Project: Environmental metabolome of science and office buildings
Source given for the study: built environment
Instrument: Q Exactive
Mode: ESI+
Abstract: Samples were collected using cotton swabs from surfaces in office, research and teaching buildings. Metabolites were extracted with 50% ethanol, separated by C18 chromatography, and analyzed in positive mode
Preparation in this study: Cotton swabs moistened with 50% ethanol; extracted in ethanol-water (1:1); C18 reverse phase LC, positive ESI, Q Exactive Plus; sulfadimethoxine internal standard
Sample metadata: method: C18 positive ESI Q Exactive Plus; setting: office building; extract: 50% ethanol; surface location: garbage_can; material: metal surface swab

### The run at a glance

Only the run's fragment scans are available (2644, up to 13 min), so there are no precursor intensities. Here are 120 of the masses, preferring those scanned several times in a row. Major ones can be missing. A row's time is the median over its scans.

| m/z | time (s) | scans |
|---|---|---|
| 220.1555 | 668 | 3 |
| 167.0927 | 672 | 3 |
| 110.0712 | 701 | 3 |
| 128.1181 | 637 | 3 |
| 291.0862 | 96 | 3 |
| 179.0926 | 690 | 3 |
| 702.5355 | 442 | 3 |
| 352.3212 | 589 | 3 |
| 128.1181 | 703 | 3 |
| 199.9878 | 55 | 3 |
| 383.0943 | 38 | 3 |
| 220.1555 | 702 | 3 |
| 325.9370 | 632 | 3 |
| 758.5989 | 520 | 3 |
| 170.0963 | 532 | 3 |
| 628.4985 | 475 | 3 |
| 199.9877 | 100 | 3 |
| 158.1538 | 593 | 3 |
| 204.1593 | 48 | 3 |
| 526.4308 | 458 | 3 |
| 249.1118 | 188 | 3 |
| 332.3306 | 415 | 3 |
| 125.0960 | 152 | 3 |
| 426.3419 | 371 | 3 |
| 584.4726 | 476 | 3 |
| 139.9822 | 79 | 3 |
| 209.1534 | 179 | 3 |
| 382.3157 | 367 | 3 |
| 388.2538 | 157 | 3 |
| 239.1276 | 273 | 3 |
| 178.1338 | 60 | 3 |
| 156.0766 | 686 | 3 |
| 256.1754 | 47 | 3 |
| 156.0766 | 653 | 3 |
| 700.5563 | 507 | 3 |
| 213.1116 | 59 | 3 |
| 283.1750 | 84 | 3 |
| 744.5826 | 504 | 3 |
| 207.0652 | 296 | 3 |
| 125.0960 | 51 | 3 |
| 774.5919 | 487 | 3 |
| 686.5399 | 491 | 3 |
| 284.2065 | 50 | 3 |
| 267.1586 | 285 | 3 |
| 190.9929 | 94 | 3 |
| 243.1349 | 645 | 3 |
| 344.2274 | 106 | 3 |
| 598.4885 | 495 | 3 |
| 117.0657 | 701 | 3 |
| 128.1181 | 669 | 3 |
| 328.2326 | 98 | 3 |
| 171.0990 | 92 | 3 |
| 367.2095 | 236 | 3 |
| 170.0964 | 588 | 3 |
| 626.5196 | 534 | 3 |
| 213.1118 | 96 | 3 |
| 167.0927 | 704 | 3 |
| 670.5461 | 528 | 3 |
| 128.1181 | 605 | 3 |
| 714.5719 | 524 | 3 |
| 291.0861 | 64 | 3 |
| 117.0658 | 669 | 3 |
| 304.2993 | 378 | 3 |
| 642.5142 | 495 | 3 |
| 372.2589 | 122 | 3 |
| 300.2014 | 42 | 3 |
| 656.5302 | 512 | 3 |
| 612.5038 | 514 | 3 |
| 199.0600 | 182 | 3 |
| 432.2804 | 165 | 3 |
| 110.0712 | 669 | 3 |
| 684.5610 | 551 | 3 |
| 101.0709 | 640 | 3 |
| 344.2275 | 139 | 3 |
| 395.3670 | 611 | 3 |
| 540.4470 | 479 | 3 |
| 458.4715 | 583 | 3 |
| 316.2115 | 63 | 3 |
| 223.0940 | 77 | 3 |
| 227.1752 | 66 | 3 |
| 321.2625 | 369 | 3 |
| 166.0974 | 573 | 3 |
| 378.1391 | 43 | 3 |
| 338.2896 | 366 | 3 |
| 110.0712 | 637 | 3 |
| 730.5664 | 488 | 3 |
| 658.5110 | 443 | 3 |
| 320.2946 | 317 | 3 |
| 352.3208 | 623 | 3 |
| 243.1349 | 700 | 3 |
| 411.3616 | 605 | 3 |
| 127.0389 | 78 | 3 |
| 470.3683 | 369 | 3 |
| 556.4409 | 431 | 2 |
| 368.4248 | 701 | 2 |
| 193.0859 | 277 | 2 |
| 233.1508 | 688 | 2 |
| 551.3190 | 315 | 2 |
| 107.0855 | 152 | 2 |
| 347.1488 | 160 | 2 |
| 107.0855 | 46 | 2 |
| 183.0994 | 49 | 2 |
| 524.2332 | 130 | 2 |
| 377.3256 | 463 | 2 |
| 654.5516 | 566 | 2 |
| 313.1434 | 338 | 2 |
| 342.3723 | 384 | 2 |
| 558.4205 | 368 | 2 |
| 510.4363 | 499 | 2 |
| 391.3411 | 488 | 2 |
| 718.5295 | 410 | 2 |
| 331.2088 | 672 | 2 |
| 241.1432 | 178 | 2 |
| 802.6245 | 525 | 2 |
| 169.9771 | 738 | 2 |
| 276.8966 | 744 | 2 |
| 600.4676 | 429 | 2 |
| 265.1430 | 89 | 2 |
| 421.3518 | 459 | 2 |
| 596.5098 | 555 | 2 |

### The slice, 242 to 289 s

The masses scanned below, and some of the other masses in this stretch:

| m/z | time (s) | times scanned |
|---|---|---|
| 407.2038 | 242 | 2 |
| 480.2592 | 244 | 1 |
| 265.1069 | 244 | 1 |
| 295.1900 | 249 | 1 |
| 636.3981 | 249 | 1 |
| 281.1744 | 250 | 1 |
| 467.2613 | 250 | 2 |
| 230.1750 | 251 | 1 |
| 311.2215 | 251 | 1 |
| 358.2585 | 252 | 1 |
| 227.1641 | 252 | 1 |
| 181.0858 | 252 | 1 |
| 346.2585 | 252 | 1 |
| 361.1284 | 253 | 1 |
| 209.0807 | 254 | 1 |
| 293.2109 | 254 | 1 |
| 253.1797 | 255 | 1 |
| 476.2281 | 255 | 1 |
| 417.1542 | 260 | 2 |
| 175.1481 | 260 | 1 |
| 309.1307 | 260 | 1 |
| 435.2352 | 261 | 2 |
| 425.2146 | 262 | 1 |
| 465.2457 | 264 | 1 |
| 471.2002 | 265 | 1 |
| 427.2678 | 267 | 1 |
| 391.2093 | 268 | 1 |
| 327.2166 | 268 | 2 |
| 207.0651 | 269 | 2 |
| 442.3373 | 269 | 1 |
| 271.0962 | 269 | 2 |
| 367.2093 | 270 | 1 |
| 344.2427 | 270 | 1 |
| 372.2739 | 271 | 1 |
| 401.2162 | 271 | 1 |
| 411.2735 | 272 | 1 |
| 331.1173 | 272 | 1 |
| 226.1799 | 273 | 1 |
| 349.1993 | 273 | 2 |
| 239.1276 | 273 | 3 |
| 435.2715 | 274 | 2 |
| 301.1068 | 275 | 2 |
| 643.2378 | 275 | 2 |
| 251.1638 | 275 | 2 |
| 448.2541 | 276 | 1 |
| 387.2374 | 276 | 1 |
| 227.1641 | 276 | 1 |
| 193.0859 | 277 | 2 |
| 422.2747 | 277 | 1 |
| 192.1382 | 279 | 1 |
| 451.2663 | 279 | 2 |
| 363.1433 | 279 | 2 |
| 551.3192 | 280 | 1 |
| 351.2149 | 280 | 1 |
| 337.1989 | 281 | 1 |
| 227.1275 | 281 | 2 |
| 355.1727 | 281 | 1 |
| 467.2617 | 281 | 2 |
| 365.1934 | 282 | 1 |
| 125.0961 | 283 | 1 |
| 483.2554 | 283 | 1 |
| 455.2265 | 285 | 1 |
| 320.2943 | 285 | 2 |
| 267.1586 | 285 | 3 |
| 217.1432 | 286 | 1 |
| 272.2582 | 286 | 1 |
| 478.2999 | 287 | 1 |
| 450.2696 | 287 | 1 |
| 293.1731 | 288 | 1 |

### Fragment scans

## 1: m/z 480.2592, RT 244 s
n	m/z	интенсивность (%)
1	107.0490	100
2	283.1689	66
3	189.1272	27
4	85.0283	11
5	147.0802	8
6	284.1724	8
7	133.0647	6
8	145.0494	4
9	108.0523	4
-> [M+NH4]+ of 2-[1,7-bis(4-hydroxyphenyl)heptan-3-yloxy]-6-(hydroxymethyl)oxane-3,4,5-triol (C25H34O8); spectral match. OCC1OC(OC(CCCCc2ccc(O)cc2)CCc2ccc(O)cc2)C(O)C(O)C1O No standard was run, so an isomer is possible.
Fragment ions: 283.1689 C19H23O2+; 189.1272 C13H17O+; 147.0802 C10H11O+; 145.0494 C6H9O4+; 133.0647 C9H9O+; 107.0490 C7H7O+; 85.0283 C4H5O2+

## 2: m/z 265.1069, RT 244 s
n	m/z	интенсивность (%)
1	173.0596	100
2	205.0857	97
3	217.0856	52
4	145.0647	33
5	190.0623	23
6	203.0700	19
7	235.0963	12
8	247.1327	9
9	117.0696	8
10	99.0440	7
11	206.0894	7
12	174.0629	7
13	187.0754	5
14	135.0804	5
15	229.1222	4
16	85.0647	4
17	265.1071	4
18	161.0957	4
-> Ion formula C14H17O5+; adduct and structure open.
Fragment ions: 265.1071 C14H17O5+ (precursor); 235.0963 C13H15O4+ (CH2O lost); 217.0856 C13H13O3+ (CH4O2 lost); 205.0857 C12H13O3+ (C2H4O2 lost); 203.0700 C12H11O3+ (C2H6O2 lost); 190.0623 C11H10O3+•; 187.0754 C12H11O2+ (C2H6O3 lost); 173.0596 C11H9O2+ (C3H8O3 lost); 161.0957 C11H13O+; 145.0647 C10H9O+; 135.0804 C9H11O+; 117.0696 C9H9+; 99.0440 C5H7O2+; 85.0647 C5H9O+

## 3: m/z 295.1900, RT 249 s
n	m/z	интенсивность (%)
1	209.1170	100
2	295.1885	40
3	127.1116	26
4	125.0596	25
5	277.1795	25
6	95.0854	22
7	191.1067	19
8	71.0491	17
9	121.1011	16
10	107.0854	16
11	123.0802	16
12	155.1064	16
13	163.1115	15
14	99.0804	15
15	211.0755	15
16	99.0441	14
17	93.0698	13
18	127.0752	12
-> Ion formula C17H27O4+; adduct and structure open.
Fragment ions: 295.1885 C17H27O4+ (precursor); 277.1795 C17H25O3+ (H2O lost); 209.1170 C12H17O3+ (C5H10O lost); 191.1067 C12H15O2+; 163.1115 C11H15O+; 155.1064 C9H15O2+; 127.1116 C8H15O+; 127.0752 C7H11O2+; 125.0596 C7H9O2+; 123.0802 C8H11O+; 121.1011 C9H13+; 107.0854 C8H11+; 99.0804 C6H11O+; 99.0441 C5H7O2+; 95.0854 C7H11+; 93.0698 C7H9+; 71.0491 C4H7O+

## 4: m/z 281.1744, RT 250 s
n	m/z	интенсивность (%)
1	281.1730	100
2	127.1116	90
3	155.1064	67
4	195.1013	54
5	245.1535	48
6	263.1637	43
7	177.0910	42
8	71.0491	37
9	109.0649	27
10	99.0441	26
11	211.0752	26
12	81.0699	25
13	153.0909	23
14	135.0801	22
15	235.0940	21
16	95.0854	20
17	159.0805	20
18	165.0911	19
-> Ion formula C16H25O4+; adduct and structure open.
Fragment ions: 281.1730 C16H25O4+ (precursor); 263.1637 C16H23O3+ (H2O lost); 245.1535 C16H21O2+ (2 H2O lost); 195.1013 C11H15O3+ (C5H10O lost); 177.0910 C11H13O2+; 165.0911 C10H13O2+; 155.1064 C9H15O2+; 153.0909 C9H13O2+; 135.0801 C9H11O+; 127.1116 C8H15O+; 109.0649 C7H9O+; 99.0441 C5H7O2+; 95.0854 C7H11+; 81.0699 C6H9+; 71.0491 C4H7O+

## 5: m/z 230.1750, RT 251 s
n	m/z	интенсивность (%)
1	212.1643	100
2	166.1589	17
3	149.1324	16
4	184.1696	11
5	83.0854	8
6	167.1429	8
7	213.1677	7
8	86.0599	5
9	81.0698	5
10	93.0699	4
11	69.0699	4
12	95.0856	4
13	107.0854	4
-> Likely formula C12H23NO3 ([M+H]+, ion C12H24NO3+).
Ranked candidates for C12H23NO3 [M+H]+: 12-amino-12-oxododecanoic acid, NC(=O)CCCCCCCCCCC(=O)O (in silico), p=0.21; something else, p=0.79
Fragment ions: 212.1643 C12H22NO2+ (H2O lost); 184.1696 C11H22NO+ (CH2O2 lost); 167.1429 C11H19O+ (CH5NO2 lost); 166.1589 C11H20N+ (CH2O2 + H2O lost); 149.1324 C11H17+; 107.0854 C8H11+; 95.0856 C7H11+; 93.0699 C7H9+; 86.0599 C4H8NO+; 83.0854 C6H11+; 81.0698 C6H9+; 69.0699 C5H9+

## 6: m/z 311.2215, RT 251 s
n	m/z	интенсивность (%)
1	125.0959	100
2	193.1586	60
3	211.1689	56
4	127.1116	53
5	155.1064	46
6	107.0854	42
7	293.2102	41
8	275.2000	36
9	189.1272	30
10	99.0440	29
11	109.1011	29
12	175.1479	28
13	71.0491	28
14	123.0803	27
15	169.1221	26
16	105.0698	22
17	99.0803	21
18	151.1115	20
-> Ion formula C18H31O4+; adduct and structure open.
Fragment ions: 293.2102 C18H29O3+ (H2O lost); 275.2000 C18H27O2+ (2 H2O lost); 211.1689 C13H23O2+; 193.1586 C13H21O+; 175.1479 C13H19+; 169.1221 C10H17O2+; 155.1064 C9H15O2+; 151.1115 C10H15O+; 127.1116 C8H15O+; 125.0959 C8H13O+; 123.0803 C8H11O+; 109.1011 C8H13+; 107.0854 C8H11+; 105.0698 C8H9+; 99.0803 C6H11O+; 99.0440 C5H7O2+; 71.0491 C4H7O+

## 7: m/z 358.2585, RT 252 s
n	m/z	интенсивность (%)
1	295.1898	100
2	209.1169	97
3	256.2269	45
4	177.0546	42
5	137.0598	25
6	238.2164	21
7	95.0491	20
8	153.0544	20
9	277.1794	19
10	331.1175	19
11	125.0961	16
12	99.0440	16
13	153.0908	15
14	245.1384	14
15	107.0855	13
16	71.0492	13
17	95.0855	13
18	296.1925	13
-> Ion formula C19H36NO5+; adduct and structure open.
Fragment ions: 295.1898 C17H27O4+; 277.1794 C17H25O3+; 256.2269 C15H30NO2+; 245.1384 C12H21O5+; 238.2164 C15H28NO+; 177.0546 C10H9O3+; 153.0908 C9H13O2+; 153.0544 C8H9O3+; 137.0598 C8H9O2+; 125.0961 C8H13O+; 107.0855 C8H11+; 99.0440 C5H7O2+; 95.0855 C7H11+; 95.0491 C6H7O+; 71.0492 C4H7O+

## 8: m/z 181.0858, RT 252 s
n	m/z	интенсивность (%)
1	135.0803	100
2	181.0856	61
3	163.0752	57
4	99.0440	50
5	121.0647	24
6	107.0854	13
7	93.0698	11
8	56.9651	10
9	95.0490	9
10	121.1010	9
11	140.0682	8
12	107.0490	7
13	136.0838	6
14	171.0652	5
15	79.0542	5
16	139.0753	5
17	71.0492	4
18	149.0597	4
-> Ion formula C10H13O3+; adduct and structure open.
Fragment ions: 181.0856 C10H13O3+ (precursor); 163.0752 C10H11O2+ (H2O lost); 149.0597 C9H9O2+ (CH4O lost); 139.0753 C8H11O2+ (C2H2O lost); 135.0803 C9H11O+ (CH2O2 lost); 121.0647 C8H9O+ (C2H4O2 lost); 107.0854 C8H11+ (C2H2O3 lost); 107.0490 C7H7O+ (C3H6O2 lost); 99.0440 C5H7O2+ (C5H6O lost); 95.0490 C6H7O+ (C4H6O2 lost); 93.0698 C7H9+ (C3H4O3 lost); 79.0542 C6H7+; 71.0492 C4H7O+

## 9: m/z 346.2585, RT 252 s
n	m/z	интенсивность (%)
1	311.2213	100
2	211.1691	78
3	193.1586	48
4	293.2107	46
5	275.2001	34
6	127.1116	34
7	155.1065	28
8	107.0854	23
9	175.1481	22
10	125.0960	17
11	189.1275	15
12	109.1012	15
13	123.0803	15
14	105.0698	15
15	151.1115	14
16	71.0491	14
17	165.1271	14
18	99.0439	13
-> Likely formula C18H32O5 ([M+NH4]+, ion C18H36NO5+).
Fragment ions: 311.2213 C18H31O4+ (H2O + NH3 lost); 293.2107 C18H29O3+ (2 H2O + NH3 lost); 275.2001 C18H27O2+; 211.1691 C13H23O2+; 189.1275 C13H17O+; 175.1481 C13H19+; 165.1271 C11H17O+; 155.1065 C9H15O2+; 151.1115 C10H15O+; 127.1116 C8H15O+; 125.0960 C8H13O+; 123.0803 C8H11O+; 109.1012 C8H13+; 107.0854 C8H11+; 105.0698 C8H9+; 99.0439 C5H7O2+; 71.0491 C4H7O+

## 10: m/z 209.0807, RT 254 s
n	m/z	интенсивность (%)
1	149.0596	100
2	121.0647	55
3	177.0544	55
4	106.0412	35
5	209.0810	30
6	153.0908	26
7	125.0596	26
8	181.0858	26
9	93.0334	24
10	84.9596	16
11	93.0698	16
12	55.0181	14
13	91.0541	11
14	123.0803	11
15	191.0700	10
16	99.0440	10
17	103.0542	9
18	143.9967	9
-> Ion formula C11H13O4+; adduct and structure open.
Fragment ions: 209.0810 C11H13O4+ (precursor); 191.0700 C11H11O3+ (H2O lost); 181.0858 C10H13O3+ (CO lost); 177.0544 C10H9O3+ (CH4O lost); 153.0908 C9H13O2+ (C2O2 lost); 149.0596 C9H9O2+ (C2H4O2 lost); 125.0596 C7H9O2+ (C4H4O2 lost); 123.0803 C8H11O+ (C3H2O3 lost); 121.0647 C8H9O+ (C3H4O3 lost); 106.0412 C7H6O+•; 103.0542 C8H7+; 99.0440 C5H7O2+; 93.0698 C7H9+; 93.0334 C6H5O+; 91.0541 C7H7+; 55.0181 C3H3O+

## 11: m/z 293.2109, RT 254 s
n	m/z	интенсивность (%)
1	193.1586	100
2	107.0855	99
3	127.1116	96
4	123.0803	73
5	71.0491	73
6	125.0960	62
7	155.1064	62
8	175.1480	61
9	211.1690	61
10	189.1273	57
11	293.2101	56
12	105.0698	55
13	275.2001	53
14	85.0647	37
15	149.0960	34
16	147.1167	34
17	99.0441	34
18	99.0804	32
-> Comes out with scan 9, and together they fit one molecule, C18H32O5, as [M+NH4]+ there and [M+H-2H2O]+ here. So this ion is probably C18H29O3+.
Fragment ions: 293.2101 C18H29O3+ (precursor); 275.2001 C18H27O2+ (H2O lost); 211.1690 C13H23O2+ (C5H6O lost); 193.1586 C13H21O+; 189.1273 C13H17O+; 175.1480 C13H19+; 155.1064 C9H15O2+; 149.0960 C10H13O+; 147.1167 C11H15+; 127.1116 C8H15O+; 125.0960 C8H13O+; 123.0803 C8H11O+; 107.0855 C8H11+; 105.0698 C8H9+; 99.0804 C6H11O+; 99.0441 C5H7O2+; 85.0647 C5H9O+; 71.0491 C4H7O+

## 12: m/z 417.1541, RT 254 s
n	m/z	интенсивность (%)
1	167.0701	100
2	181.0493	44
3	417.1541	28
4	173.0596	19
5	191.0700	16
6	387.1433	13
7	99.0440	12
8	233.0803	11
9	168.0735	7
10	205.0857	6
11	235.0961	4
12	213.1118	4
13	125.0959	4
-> Ion formula C22H25O8+; adduct and structure open.
Fragment ions: 417.1541 C22H25O8+ (precursor); 387.1433 C21H23O7+ (CH2O lost); 235.0961 C13H15O4+; 233.0803 C13H13O4+; 213.1118 C11H17O4+; 205.0857 C12H13O3+; 191.0700 C11H11O3+; 181.0493 C9H9O4+; 173.0596 C11H9O2+; 167.0701 C9H11O3+; 125.0959 C8H13O+; 99.0440 C5H7O2+

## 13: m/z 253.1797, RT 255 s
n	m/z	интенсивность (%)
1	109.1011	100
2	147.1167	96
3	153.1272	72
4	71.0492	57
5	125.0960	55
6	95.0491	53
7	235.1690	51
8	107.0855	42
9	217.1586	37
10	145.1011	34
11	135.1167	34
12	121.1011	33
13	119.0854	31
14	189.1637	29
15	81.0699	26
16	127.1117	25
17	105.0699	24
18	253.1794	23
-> Ion formula C15H25O3+; adduct and structure open.
Fragment ions: 253.1794 C15H25O3+ (precursor); 235.1690 C15H23O2+ (H2O lost); 217.1586 C15H21O+ (2 H2O lost); 189.1637 C14H21+ (CH2O2 + H2O lost); 153.1272 C10H17O+; 147.1167 C11H15+; 135.1167 C10H15+; 127.1117 C8H15O+; 125.0960 C8H13O+; 121.1011 C9H13+; 119.0854 C9H11+; 109.1011 C8H13+; 107.0855 C8H11+; 105.0699 C8H9+; 95.0491 C6H7O+; 81.0699 C6H9+; 71.0492 C4H7O+

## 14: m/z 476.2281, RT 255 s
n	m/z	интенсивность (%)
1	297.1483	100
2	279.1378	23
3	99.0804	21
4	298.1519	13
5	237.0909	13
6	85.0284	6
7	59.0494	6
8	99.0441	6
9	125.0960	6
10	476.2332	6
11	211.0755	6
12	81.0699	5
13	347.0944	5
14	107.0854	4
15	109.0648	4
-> Likely formula C25H30O8 ([M+NH4]+, ion C25H34NO8+).
Ranked candidates for C25H30O8 [M+NH4]+: O=C1CCCCc2ccc(O)c(c2)-c2cc(ccc2OC2OC(CO)C(O)C(O)C2O)CC1, p=0.14; O=C1CCCCc2ccc(OC3OC(CO)C(O)C(O)C3O)c(c2)Oc2ccc(cc2)CC1, p=0.11; something else, p=0.75
Fragment ions: 297.1483 C19H21O3+; 279.1378 C19H19O2+; 237.0909 C16H13O2+; 211.0755 C14H11O2+; 125.0960 C8H13O+; 109.0648 C7H9O+; 107.0854 C8H11+; 99.0804 C6H11O+; 99.0441 C5H7O2+; 85.0284 C4H5O2+; 81.0699 C6H9+; 59.0494 C3H7O+

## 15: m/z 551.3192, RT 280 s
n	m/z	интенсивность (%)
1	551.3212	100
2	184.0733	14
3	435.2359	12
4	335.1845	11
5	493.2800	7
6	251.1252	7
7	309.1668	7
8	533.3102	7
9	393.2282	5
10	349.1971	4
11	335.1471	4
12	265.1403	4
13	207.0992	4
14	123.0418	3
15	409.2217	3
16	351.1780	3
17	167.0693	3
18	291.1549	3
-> No confident formula. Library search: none.

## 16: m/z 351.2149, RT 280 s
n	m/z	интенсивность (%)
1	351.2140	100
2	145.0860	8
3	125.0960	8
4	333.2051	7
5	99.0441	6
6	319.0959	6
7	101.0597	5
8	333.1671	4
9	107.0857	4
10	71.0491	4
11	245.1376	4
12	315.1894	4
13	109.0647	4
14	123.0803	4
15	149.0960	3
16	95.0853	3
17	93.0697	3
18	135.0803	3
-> Tentative composition C18H32NaO5+.
Fragment ions: 351.2140 C18H32NaO5+ (precursor); 245.1376 C12H21O5+; 149.0960 C10H13O+; 145.0860 C7H13O3+; 135.0803 C9H11O+; 125.0960 C8H13O+; 123.0803 C8H11O+; 109.0647 C7H9O+; 107.0857 C8H11+; 101.0597 C5H9O2+; 99.0441 C5H7O2+; 95.0853 C7H11+; 93.0697 C7H9+; 71.0491 C4H7O+

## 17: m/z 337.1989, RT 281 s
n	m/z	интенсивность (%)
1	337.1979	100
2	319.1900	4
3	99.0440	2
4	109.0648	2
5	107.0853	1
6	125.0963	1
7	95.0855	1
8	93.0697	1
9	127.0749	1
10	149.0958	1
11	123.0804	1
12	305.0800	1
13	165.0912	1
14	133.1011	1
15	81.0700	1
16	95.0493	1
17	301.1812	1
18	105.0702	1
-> Low-mass fragments fit 149.0958 C10H13O+, 133.1011 C10H13+, 127.0749 C7H11O2+, 125.0963 C8H13O+, 123.0804 C8H11O+, 109.0648 C7H9O+, 107.0853 C8H11+, 105.0702 C8H9+, 99.0440 C5H7O2+, 95.0855 C7H11+, 95.0493 C6H7O+, 93.0697 C7H9+, 81.0700 C6H9+. No confident formula. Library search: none.

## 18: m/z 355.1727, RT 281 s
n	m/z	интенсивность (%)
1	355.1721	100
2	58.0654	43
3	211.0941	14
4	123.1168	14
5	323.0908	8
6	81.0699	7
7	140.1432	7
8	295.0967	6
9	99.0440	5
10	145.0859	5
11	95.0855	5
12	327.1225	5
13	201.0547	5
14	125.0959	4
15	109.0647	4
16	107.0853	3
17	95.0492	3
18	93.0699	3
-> Tentative composition C16H28NaO7+.

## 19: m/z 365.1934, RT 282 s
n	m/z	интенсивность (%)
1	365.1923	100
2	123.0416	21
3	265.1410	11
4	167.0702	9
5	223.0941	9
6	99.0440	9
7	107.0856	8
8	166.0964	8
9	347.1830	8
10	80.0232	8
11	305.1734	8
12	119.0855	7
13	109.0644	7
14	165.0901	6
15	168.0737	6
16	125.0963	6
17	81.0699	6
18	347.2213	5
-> Tentative composition C18H30NaO6+. This scan alone may not settle the call.
Fragment ions: 365.1923 C18H30NaO6+ (precursor); 347.1830 C18H28NaO5+ (H2O lost); 265.1410 C13H22NaO4+; 223.0941 C10H16NaO4+; 167.0702 C9H11O3+; 165.0901 C10H13O2+; 125.0963 C8H13O+; 123.0416 C5H8NaO2+; 119.0855 C9H11+; 109.0644 C7H9O+; 107.0856 C8H11+; 99.0440 C5H7O2+; 81.0699 C6H9+

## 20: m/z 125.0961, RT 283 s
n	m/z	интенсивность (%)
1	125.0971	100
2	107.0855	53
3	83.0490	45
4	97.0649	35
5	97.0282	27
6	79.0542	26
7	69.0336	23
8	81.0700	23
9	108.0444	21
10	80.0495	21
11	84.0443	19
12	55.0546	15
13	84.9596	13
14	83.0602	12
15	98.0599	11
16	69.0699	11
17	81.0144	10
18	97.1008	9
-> Likely formula C8H12O ([M+H]+, ion C8H13O+).
Fragment ions: 125.0971 C8H13O+ (precursor); 107.0855 C8H11+ (H2O lost); 97.1008 C7H13+ (CO lost); 97.0649 C6H9O+ (C2H4 lost); 83.0490 C5H7O+ (C3H6 lost); 81.0700 C6H9+ (C2H4O lost); 79.0542 C6H7+ (C2H6O lost); 69.0699 C5H9+ (C3H4O lost); 69.0336 C4H5O+ (C4H8 lost); 55.0546 C4H7+ (C4H6O lost)

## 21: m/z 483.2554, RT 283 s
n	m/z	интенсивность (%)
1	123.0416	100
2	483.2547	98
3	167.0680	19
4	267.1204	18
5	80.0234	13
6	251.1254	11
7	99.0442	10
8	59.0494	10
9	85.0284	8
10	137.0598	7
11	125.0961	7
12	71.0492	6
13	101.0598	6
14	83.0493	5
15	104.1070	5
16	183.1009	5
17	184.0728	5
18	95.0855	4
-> Tentative composition C23H40NaO9+.
Fragment ions: 483.2547 C23H40NaO9+ (precursor); 267.1204 C12H20NaO5+; 251.1254 C12H20NaO4+; 183.1009 C10H15O3+; 167.0680 C7H12NaO3+; 137.0598 C8H9O2+; 125.0961 C8H13O+; 123.0416 C5H8NaO2+; 101.0598 C5H9O2+; 99.0442 C5H7O2+; 95.0855 C7H11+; 85.0284 C4H5O2+; 83.0493 C5H7O+; 71.0492 C4H7O+; 59.0494 C3H7O+

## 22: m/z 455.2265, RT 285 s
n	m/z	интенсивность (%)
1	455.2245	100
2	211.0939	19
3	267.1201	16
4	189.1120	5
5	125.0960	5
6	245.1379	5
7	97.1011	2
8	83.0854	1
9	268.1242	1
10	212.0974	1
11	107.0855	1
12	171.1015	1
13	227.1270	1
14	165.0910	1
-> Tentative composition C21H36NaO9+.
Fragment ions: 455.2245 C21H36NaO9+ (precursor); 267.1201 C12H20NaO5+; 245.1379 C12H21O5+; 227.1270 C12H19O4+; 211.0939 C9H16NaO4+; 189.1120 C9H17O4+; 171.1015 C9H15O3+; 165.0910 C10H13O2+; 125.0960 C8H13O+; 107.0855 C8H11+; 97.1011 C7H13+; 83.0854 C6H11+

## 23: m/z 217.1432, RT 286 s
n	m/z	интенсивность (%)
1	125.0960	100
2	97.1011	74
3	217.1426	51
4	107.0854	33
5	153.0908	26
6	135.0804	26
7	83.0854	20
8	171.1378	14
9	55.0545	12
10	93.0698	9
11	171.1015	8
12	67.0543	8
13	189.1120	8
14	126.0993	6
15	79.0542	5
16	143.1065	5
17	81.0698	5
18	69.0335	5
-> Tentatively azelaic acid monoethyl ester, CCOC(=O)CCCCCCCC(=O)O (C11H20O4, [M+H]+).
Ranked candidates for C11H20O4 [M+H]+: azelaic acid monoethyl ester, CCOC(=O)CCCCCCCC(=O)O, p=0.55; Undecanedioic acid, O=C(O)CCCCCCCCCC(=O)O, p=0.03; something else, p=0.42
Fragment ions: 217.1426 C11H21O4+ (precursor); 189.1120 C9H17O4+ (C2H4 lost); 171.1378 C10H19O2+ (CH2O2 lost); 171.1015 C9H15O3+ (C2H6O lost); 153.0908 C9H13O2+; 143.1065 C8H15O2+ (C3H6O2 lost); 135.0804 C9H11O+; 125.0960 C8H13O+ (C3H8O3 lost); 107.0854 C8H11+; 97.1011 C7H13+; 93.0698 C7H9+; 83.0854 C6H11+; 81.0698 C6H9+; 79.0542 C6H7+; 69.0335 C4H5O+; 67.0543 C5H7+; 55.0545 C4H7+

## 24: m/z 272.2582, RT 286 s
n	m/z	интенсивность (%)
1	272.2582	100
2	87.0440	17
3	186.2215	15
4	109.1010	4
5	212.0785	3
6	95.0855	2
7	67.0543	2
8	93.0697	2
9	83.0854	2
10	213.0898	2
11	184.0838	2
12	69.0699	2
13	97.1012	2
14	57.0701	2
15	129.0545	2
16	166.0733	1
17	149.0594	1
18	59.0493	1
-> Ion formula C16H34NO2+; adduct and structure open. This scan alone may not settle the call.
Fragment ions: 272.2582 C16H34NO2+ (precursor); 186.2215 C12H28N+ (C4H6O2 lost); 109.1010 C8H13+; 97.1012 C7H13+; 95.0855 C7H11+; 93.0697 C7H9+; 87.0440 C4H7O2+; 83.0854 C6H11+; 69.0699 C5H9+; 67.0543 C5H7+; 59.0493 C3H7O+; 57.0701 C4H9+

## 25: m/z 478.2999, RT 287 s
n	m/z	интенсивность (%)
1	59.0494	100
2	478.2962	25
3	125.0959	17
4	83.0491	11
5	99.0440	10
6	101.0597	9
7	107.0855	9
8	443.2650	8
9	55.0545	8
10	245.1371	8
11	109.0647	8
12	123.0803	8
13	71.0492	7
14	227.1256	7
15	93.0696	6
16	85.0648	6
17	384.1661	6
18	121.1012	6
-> Likely formula C23H40O9 ([M+NH4]+, ion C23H44NO9+).
Fragment ions: 478.2962 C23H44NO9+ (precursor); 245.1371 C12H21O5+; 125.0959 C8H13O+; 123.0803 C8H11O+; 121.1012 C9H13+; 109.0647 C7H9O+; 107.0855 C8H11+; 101.0597 C5H9O2+; 99.0440 C5H7O2+; 93.0696 C7H9+; 85.0648 C5H9O+; 83.0491 C5H7O+; 71.0492 C4H7O+; 59.0494 C3H7O+; 55.0545 C4H7+

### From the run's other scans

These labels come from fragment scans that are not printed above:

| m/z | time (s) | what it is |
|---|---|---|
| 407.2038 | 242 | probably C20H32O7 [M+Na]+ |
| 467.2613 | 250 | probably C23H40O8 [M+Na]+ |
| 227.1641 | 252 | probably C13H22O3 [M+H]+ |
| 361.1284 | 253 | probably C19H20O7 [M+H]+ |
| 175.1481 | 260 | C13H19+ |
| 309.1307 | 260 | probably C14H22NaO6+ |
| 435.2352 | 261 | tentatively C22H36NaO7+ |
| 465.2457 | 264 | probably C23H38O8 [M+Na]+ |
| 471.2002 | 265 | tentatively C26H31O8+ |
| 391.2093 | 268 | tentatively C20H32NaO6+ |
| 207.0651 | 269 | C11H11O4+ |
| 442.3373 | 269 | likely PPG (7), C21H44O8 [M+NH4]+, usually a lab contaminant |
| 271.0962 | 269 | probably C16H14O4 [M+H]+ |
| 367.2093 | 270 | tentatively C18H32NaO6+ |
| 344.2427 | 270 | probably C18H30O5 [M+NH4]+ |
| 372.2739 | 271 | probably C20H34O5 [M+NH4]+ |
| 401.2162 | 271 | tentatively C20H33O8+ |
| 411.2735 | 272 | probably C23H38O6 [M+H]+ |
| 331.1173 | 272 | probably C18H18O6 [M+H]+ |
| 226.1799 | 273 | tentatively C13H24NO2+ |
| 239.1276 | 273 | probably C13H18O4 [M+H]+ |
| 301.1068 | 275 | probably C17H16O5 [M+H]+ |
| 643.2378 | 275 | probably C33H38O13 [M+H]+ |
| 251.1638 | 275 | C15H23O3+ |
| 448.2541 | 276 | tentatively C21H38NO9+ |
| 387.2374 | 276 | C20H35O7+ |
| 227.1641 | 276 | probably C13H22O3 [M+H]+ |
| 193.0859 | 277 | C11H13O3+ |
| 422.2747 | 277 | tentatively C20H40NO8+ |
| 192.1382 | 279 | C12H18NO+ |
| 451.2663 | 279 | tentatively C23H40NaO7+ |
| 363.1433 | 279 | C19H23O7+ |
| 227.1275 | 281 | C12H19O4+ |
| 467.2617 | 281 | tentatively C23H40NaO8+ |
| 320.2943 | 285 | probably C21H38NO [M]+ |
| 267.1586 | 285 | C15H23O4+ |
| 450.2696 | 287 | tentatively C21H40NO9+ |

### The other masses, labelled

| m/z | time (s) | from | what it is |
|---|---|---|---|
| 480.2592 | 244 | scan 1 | putatively 2-[1,7-bis(4-hydroxyphenyl)heptan-3-yloxy]-6-(hydroxymethyl)oxane-3,4,5-triol or an isomer, C25H34O8 [M+NH4]+ |
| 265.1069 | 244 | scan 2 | C14H17O5+ |
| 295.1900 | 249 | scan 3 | C17H27O4+ |
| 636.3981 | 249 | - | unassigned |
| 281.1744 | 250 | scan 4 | C16H25O4+ |
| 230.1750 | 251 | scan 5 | probably C12H23NO3 [M+H]+ |
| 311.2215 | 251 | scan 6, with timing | probably [M+H-H2O]+ of the molecule that gives 346.2585 (C18H32O5) |
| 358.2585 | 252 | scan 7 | C19H36NO5+ |
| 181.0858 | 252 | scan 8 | C10H13O3+ |
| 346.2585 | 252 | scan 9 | probably C18H32O5 [M+NH4]+ |
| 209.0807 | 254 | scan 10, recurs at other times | C11H13O4+ (perhaps background, or a peak's tail) |
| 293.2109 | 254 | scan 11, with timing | probably [M+H-2H2O]+ of the molecule that gives 346.2585 (C18H32O5) |
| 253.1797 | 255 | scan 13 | C15H25O3+ |
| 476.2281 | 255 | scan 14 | probably C25H30O8 [M+NH4]+ |
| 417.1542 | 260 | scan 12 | C22H25O8+ |
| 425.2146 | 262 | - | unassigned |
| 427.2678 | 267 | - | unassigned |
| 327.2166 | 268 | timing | probably [M+H]+ of the molecule that gives 344.2427 (C18H30O5) |
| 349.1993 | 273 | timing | probably [M+Na]+ of the molecule that gives 344.2427 (C18H30O5) |
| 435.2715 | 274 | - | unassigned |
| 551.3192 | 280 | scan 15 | unassigned |
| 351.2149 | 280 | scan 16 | tentatively C18H32NaO5+ |
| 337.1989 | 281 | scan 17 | unassigned |
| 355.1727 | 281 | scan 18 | tentatively C16H28NaO7+ |
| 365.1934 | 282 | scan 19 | tentatively C18H30NaO6+ |
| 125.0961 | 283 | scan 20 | probably C8H12O [M+H]+ |
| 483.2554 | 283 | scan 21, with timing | probably [M+Na]+ of the molecule that gives 478.2999 (C23H40O9) |
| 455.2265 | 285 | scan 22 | tentatively C21H36NaO9+ |
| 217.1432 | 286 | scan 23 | tentatively azelaic acid monoethyl ester, C11H20O4 [M+H]+ |
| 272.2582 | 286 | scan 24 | probably C16H34NO2+ |
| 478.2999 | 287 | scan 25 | probably C23H40O9 [M+NH4]+ |
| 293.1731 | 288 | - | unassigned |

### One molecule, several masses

- At 252 s, 3 masses probably come from one molecule, C18H32O5: 346.2585 [M+NH4]+, 311.2215 [M+H-H2O]+ and 293.2109 [M+H-2H2O]+.
- At 270 s, 3 masses probably come from one molecule, C18H30O5: 344.2427 [M+NH4]+, 327.2166 [M+H]+ and 349.1993 [M+Na]+.
- At 287 s, 2 masses probably come from one molecule, C23H40O9: 478.2999 [M+NH4]+ and 483.2554 [M+Na]+.